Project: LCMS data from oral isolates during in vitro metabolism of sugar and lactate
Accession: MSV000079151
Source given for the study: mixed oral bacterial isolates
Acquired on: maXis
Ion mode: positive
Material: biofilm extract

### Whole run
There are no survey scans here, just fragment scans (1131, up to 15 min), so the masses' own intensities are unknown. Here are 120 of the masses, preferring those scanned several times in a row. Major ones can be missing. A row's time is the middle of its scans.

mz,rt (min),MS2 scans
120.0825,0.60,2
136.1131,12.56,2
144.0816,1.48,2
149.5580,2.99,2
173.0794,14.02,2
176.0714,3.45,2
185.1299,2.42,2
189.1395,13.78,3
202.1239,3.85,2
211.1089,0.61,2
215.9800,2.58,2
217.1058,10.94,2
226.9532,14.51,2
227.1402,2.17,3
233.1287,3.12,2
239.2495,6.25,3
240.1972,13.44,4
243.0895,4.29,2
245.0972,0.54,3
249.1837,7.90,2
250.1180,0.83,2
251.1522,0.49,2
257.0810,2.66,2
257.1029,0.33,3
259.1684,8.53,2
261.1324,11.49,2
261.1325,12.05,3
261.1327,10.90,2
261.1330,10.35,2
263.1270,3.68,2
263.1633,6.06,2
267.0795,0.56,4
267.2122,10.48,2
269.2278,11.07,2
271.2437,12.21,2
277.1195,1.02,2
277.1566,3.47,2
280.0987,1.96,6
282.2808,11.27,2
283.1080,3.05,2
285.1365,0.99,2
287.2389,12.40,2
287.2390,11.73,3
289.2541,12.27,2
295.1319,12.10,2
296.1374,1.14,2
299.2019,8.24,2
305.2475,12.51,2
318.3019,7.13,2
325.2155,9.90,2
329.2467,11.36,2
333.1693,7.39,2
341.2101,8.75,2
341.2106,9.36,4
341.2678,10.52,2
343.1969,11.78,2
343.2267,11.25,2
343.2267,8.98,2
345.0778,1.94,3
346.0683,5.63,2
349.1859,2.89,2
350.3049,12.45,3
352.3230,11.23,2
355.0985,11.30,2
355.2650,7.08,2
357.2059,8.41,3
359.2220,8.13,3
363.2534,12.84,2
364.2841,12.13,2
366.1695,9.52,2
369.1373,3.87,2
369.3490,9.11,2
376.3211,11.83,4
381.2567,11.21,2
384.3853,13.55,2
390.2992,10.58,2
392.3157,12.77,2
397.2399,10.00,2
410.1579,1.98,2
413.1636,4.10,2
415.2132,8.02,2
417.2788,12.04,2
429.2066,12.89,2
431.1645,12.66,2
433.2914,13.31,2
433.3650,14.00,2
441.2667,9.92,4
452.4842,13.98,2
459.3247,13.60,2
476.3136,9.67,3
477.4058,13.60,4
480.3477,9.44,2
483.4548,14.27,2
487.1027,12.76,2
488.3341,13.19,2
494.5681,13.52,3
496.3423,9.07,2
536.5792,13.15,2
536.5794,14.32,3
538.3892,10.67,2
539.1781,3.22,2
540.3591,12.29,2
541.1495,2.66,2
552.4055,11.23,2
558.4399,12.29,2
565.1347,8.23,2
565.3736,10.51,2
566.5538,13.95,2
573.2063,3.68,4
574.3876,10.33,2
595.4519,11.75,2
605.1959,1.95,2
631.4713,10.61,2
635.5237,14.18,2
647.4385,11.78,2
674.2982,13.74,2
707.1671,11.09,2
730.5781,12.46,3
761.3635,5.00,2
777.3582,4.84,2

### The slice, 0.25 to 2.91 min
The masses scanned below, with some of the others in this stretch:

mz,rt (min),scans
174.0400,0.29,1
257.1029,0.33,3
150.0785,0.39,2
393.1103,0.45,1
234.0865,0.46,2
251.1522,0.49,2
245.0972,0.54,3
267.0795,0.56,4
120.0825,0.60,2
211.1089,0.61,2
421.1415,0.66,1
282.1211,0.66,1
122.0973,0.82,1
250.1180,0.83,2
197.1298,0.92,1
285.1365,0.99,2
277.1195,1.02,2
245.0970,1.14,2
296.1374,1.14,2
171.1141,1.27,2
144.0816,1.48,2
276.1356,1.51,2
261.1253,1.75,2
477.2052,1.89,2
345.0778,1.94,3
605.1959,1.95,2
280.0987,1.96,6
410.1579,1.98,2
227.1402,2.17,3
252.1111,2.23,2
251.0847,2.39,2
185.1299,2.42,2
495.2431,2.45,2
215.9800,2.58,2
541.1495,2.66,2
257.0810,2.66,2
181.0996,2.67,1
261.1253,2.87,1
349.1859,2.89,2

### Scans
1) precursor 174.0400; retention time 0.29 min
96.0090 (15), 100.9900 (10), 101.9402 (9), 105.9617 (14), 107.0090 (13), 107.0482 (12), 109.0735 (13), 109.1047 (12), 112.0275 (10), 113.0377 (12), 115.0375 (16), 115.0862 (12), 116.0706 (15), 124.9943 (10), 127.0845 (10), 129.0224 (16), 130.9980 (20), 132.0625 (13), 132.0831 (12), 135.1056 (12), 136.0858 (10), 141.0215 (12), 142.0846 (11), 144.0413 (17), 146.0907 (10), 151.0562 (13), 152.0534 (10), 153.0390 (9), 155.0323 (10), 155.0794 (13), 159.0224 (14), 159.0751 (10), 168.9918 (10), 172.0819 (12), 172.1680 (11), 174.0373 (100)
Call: Ion formula probably C5H5N5NaO+. Another ion of the same compound would help confirm this. Much of the strong signal is not assigned to this ion.

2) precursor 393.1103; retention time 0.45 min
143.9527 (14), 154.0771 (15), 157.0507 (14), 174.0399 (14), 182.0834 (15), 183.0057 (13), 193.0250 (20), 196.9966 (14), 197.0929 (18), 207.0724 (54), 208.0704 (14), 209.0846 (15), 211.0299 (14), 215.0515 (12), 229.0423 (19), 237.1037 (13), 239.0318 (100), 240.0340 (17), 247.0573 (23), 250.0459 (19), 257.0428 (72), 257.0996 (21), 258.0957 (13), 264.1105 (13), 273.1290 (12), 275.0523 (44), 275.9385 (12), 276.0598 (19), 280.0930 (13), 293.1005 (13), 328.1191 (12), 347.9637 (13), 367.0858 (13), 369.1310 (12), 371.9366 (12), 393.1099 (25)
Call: Formula candidates: C13H21N4O8S+ 0.09.

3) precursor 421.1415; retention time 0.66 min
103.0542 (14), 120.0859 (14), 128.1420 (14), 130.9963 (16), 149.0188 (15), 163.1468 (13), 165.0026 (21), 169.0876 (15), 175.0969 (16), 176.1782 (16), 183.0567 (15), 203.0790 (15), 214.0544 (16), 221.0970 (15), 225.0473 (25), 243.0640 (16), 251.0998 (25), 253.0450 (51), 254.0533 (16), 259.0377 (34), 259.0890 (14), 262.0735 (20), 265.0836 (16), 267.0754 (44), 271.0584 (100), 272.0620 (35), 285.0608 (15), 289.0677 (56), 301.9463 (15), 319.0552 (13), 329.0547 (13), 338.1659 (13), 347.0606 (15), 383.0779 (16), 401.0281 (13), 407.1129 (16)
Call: Losses from the precursor: C6H10O5 to 259.0890. Low-mass fragments fit 128.1420 C8H18N+.

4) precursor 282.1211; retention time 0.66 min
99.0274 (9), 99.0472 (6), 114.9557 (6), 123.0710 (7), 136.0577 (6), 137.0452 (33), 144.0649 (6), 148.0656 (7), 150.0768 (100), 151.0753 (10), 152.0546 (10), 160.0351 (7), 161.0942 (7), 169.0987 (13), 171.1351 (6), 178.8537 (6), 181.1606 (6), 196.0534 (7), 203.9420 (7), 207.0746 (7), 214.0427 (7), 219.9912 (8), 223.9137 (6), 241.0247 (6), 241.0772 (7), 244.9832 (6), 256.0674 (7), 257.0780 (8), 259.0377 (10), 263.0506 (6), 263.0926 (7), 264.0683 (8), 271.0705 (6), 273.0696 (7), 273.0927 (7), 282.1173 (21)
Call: Ion formula probably C11H16N5O4+.
Peaks: m/z 137.0452 C5H5N4O+ (loss of C6H11NO3); m/z 144.0649 C6H10NO3+ (loss of C5H6N4O); m/z 150.0768 C6H8N5+ (loss of C5H8O4); m/z 152.0546 C5H6N5O+ (loss of C6H10O3); m/z 160.0351 C4H6N3O4+ (loss of C7H10N2); m/z 169.0987 C8H13N2O2+ (loss of C3H3N3O2); m/z 282.1173 precursor

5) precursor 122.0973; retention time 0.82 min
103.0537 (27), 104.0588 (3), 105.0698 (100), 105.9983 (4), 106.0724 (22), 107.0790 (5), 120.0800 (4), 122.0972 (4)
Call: The ion is C8H12N+.
Peaks: m/z 105.0698 C8H9+ (loss of NH3); m/z 122.0972 precursor

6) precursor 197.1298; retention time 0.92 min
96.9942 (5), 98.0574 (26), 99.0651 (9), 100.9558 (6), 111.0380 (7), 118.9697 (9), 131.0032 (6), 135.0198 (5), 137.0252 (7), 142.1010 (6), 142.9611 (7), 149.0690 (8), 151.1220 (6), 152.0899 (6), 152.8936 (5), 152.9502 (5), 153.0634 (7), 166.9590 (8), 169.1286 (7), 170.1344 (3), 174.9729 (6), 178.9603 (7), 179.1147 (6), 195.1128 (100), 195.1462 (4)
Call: Ion formula probably C10H17N2O2+.

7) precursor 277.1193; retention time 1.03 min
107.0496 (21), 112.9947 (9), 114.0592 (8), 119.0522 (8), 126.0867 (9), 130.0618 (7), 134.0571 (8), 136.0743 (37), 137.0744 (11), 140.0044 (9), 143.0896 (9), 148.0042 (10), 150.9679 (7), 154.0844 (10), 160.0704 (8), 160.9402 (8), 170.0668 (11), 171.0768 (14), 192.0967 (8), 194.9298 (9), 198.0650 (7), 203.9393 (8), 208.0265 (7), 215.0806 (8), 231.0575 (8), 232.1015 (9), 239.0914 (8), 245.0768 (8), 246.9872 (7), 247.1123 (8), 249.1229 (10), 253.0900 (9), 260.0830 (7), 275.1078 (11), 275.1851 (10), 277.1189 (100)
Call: Ion formula probably C14H17N2O4+.

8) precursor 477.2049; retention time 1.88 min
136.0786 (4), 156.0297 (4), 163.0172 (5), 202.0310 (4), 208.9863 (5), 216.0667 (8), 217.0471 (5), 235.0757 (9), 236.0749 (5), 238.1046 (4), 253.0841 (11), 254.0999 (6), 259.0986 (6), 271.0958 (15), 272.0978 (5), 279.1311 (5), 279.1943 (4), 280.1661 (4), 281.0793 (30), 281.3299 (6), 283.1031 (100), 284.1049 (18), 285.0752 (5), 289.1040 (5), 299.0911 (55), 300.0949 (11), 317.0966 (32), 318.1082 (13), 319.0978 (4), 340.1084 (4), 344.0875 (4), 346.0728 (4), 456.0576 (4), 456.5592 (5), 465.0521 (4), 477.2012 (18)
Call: Formula candidates: C27H29N2O6+ 0.09.

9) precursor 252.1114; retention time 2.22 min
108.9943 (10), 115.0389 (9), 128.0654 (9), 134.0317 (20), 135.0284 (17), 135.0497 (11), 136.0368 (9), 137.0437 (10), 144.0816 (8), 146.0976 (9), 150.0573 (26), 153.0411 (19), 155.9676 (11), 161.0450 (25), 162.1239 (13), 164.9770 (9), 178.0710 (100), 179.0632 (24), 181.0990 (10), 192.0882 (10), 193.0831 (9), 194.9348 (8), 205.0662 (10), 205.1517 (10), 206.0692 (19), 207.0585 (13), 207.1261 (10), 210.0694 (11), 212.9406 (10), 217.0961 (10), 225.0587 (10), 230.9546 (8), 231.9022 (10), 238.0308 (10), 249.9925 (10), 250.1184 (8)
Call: Losses from the precursor: C2H6O to 206.0692, C3H9NO2 to 161.0450.

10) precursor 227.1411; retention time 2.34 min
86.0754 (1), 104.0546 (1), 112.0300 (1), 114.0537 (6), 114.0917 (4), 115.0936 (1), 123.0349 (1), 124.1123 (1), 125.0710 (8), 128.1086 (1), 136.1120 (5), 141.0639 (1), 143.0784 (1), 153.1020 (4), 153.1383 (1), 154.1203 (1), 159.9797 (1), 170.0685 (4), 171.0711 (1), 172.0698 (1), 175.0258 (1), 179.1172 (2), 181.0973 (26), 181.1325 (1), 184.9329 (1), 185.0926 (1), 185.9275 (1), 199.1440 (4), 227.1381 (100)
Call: C11H19N2O3+; most likely C11H18N2O3 as [M+H]+. No structure assigned. Class: Carboxylic acids and derivatives.
Peaks: m/z 114.0537 C5H8NO2+ (loss of C6H11NO); m/z 114.0917 C6H12NO+ (loss of C5H7NO2); m/z 124.1123 C8H14N+ (loss of C3H5NO3); m/z 125.0710 C6H9N2O+ (loss of C5H10O2); m/z 128.1086 C7H14NO+ (loss of C4H5NO2); m/z 136.1120 C9H14N+ (loss of C2H5NO3); m/z 141.0639 C6H9N2O2+ (loss of C5H10O); m/z 153.1020 C8H13N2O+ (loss of C3H6O2); m/z 153.1383 C9H17N2+ (loss of C2H2O3); m/z 179.1172 C10H15N2O+ (loss of CH4O2); m/z 181.0973 C9H13N2O2+ (loss of C2H6O); m/z 181.1325 C10H17N2O+ (loss of CH2O2); m/z 199.1440 C10H19N2O2+ (loss of CO); m/z 227.1381 precursor

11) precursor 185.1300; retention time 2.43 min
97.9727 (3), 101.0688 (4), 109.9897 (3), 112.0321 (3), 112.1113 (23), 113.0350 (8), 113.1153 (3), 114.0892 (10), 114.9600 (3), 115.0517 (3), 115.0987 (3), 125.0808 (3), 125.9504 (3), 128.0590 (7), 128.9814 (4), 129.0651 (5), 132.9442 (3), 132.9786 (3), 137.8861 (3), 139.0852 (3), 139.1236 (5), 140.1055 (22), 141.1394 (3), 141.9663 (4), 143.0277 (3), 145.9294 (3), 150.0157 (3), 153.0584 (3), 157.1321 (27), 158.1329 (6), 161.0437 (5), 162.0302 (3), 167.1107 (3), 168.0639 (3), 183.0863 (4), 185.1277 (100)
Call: C9H17N2O2+; most likely C9H16N2O2 as [M+H]+. No structure assigned.
Possible structures for C9H16N2O2 [M+H]+ (probability): 3-methyl-6-(2-methylpropyl)piperazine-2,5-dione, CC(C)CC1NC(=O)C(C)NC1=O 0.18; 3-[(2S)-Butan-2-yl]-6-methylpiperazine-2,5-dione, CCC(C)C1NC(=O)C(C)NC1=O 0.09; not listed 0.73
Peaks: m/z 101.0688 C4H9N2O+ (loss of C5H8O); m/z 112.1113 C7H14N+ (loss of C2H3NO2); m/z 113.0350 C4H5N2O2+ (loss of C5H12); m/z 114.0892 C6H12NO+ (loss of C3H5NO); m/z 115.0517 C4H7N2O2+ (loss of C5H10); m/z 129.0651 C5H9N2O2+ (loss of C4H8); m/z 139.0852 C7H11N2O+ (loss of C2H6O); m/z 139.1236 C8H15N2+ (loss of CH2O2); m/z 140.1055 C8H14NO+ (loss of CH3NO); m/z 141.1394 C8H17N2+ (loss of CO2); m/z 157.1321 C8H17N2O+ (loss of CO); m/z 185.1277 precursor

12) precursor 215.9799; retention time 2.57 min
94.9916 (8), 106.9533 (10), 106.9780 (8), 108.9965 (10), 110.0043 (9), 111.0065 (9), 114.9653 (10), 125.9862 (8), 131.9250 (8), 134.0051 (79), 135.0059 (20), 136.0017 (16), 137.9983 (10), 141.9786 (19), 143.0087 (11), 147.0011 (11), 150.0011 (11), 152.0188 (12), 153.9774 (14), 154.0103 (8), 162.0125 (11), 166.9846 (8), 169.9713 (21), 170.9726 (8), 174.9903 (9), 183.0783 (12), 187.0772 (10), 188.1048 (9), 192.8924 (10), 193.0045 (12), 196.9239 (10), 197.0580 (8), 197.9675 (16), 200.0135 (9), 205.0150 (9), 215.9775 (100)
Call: Tentatively 2-Benzothiazolesulfonic acid, O=S(=O)(O)c1nc2ccccc2s1 (C7H5NO3S2, [M+H]+).

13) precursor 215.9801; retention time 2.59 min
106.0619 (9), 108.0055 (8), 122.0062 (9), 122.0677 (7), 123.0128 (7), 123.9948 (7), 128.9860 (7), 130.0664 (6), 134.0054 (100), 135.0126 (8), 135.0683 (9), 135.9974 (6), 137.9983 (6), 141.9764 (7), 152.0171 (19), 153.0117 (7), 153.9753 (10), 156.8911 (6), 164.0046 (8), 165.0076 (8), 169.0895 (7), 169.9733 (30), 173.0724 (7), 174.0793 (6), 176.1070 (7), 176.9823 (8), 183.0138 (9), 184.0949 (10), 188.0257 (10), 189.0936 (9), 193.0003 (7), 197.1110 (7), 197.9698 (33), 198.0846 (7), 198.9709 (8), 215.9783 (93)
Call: [M+H]+ of C7H5NO3S2; a weak lead is 2-Benzothiazolesulfonic acid, O=S(=O)(O)c1nc2ccccc2s1 or something close to it. Class: Benzothiazoles.
Possible structures for C7H5NO3S2 [M+H]+ (probability): 2-Benzothiazolesulfonic acid, O=S(=O)(O)c1nc2ccccc2s1 0.43; not listed 0.57
Peaks: m/z 122.0062 C6H4NS+ (loss of CH2O3S); m/z 134.0054 C7H4NS+ (loss of H2O3S); m/z 141.9764 C5H4NS2+ (loss of C2H2O3); m/z 152.0171 C7H6NOS+ (loss of O2S); m/z 169.9733 C6H4NOS2+ (loss of CH2O2); m/z 215.9783 precursor

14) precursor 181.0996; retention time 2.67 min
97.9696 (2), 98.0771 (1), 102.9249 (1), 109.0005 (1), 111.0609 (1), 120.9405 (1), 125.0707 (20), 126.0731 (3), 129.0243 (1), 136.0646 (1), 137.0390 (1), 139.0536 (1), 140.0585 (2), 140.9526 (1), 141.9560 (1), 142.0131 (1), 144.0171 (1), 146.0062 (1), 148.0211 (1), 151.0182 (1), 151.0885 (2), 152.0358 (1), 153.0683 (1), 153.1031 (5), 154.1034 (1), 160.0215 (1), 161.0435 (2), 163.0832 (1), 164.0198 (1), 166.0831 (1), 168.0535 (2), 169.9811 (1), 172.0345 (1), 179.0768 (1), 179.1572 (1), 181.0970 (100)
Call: The ion is C9H13N2O2+. This scan alone may not settle the call.
Peaks: m/z 125.0707 C6H9N2O+ (loss of C3H4O); m/z 153.1031 C8H13N2O+ (loss of CO); m/z 181.0970 precursor

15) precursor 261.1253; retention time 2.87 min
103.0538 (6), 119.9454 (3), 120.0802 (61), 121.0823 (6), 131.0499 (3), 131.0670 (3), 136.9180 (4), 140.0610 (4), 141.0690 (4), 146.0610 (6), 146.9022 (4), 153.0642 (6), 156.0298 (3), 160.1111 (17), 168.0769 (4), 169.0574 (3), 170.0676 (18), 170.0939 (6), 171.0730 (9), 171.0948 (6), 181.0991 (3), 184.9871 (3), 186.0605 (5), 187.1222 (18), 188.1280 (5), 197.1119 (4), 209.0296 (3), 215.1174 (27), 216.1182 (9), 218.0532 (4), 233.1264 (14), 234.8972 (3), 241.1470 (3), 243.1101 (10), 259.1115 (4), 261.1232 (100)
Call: Tentatively cyclo(Phe-4-Hyp), O=C1C(Cc2ccccc2)N=C(O)C2CC(O)CN12 (C14H16N2O3, [M+H]+).
Possible structures for C14H16N2O3 [M+H]+ (probability): cyclo(Phe-4-Hyp), O=C1C(Cc2ccccc2)N=C(O)C2CC(O)CN12 0.51; cyclo(-L-Phe-D-6-Hyp), O=C1C(Cc2ccccc2)N=C(O)C2(O)CCCN12 0.12; 3S-hydroxylcyclo(S-Pro-S-Phe), O=C1NC(Cc2ccccc2)C(=O)N2C(O)CCC12 0.07; O=C1NC(Cc2ccccc2)C(=O)N2CCC(O)C12 0.04; not listed 0.26
Peaks: m/z 103.0538 C8H7+ (loss of C6H10N2O3); m/z 120.0802 C8H10N+ (loss of C6H7NO3); m/z 131.0499 C9H7O+ (loss of C5H10N2O2); m/z 141.0690 C11H9+ (loss of C3H8N2O3); m/z 146.0610 C9H8NO+ (loss of C5H9NO2); m/z 153.0642 C7H9N2O2+ (loss of C7H8O); m/z 160.1111 C11H14N+ (loss of C3H3NO3); m/z 187.1222 C12H15N2+ (loss of C2H2O3); m/z 215.1174 C13H15N2O+ (loss of CH2O2); m/z 233.1264 C13H17N2O2+ (loss of CO); m/z 243.1101 C14H15N2O2+ (loss of H2O); m/z 261.1232 precursor

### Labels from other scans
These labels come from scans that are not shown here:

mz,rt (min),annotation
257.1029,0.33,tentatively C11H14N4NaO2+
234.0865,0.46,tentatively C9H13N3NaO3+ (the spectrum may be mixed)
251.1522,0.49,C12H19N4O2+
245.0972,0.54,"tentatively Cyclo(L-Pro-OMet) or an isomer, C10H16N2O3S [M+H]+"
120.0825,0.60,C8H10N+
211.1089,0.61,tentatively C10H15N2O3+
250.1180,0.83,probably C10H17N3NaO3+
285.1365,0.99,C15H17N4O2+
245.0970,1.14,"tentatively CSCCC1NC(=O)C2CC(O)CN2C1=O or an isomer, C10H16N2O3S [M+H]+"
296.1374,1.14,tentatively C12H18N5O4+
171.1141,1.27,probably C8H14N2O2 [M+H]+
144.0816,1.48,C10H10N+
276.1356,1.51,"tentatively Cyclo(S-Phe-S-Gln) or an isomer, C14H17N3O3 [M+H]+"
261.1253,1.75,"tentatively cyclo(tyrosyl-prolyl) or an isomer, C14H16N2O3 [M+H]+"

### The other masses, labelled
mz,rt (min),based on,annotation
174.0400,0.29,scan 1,tentatively C5H5N5NaO+ (the spectrum may be mixed)
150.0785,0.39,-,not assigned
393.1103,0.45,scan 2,not assigned
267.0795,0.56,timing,probably [M+Na]+ of the molecule that gives 245.0972 (tentatively Cyclo(L-Pro-OMet) or an isomer)
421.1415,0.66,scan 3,not assigned
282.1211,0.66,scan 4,tentatively C11H16N5O4+
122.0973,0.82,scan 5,C8H12N+
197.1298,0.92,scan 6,tentatively C10H17N2O2+
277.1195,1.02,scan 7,tentatively C14H17N2O4+
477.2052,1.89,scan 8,not assigned
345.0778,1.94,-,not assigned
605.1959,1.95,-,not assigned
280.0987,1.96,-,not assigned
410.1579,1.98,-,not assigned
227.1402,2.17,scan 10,probably C11H18N2O3 [M+H]+
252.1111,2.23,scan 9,not assigned
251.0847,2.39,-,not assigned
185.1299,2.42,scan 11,probably C9H16N2O2 [M+H]+
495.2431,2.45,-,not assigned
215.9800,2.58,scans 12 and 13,"tentatively 2-Benzothiazolesulfonic acid, C7H5NO3S2 [M+H]+, usually a lab contaminant"
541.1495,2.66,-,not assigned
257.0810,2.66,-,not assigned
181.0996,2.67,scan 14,probably C9H13N2O2+
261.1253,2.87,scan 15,"tentatively cyclo(Phe-4-Hyp), C14H16N2O3 [M+H]+"
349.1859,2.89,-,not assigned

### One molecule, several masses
- At 0.54 min, 2 masses probably come from one molecule, tentatively Cyclo(L-Pro-OMet) or an isomer (C10H16N2O3S): 245.0972 [M+H]+ and 267.0795 [M+Na]+.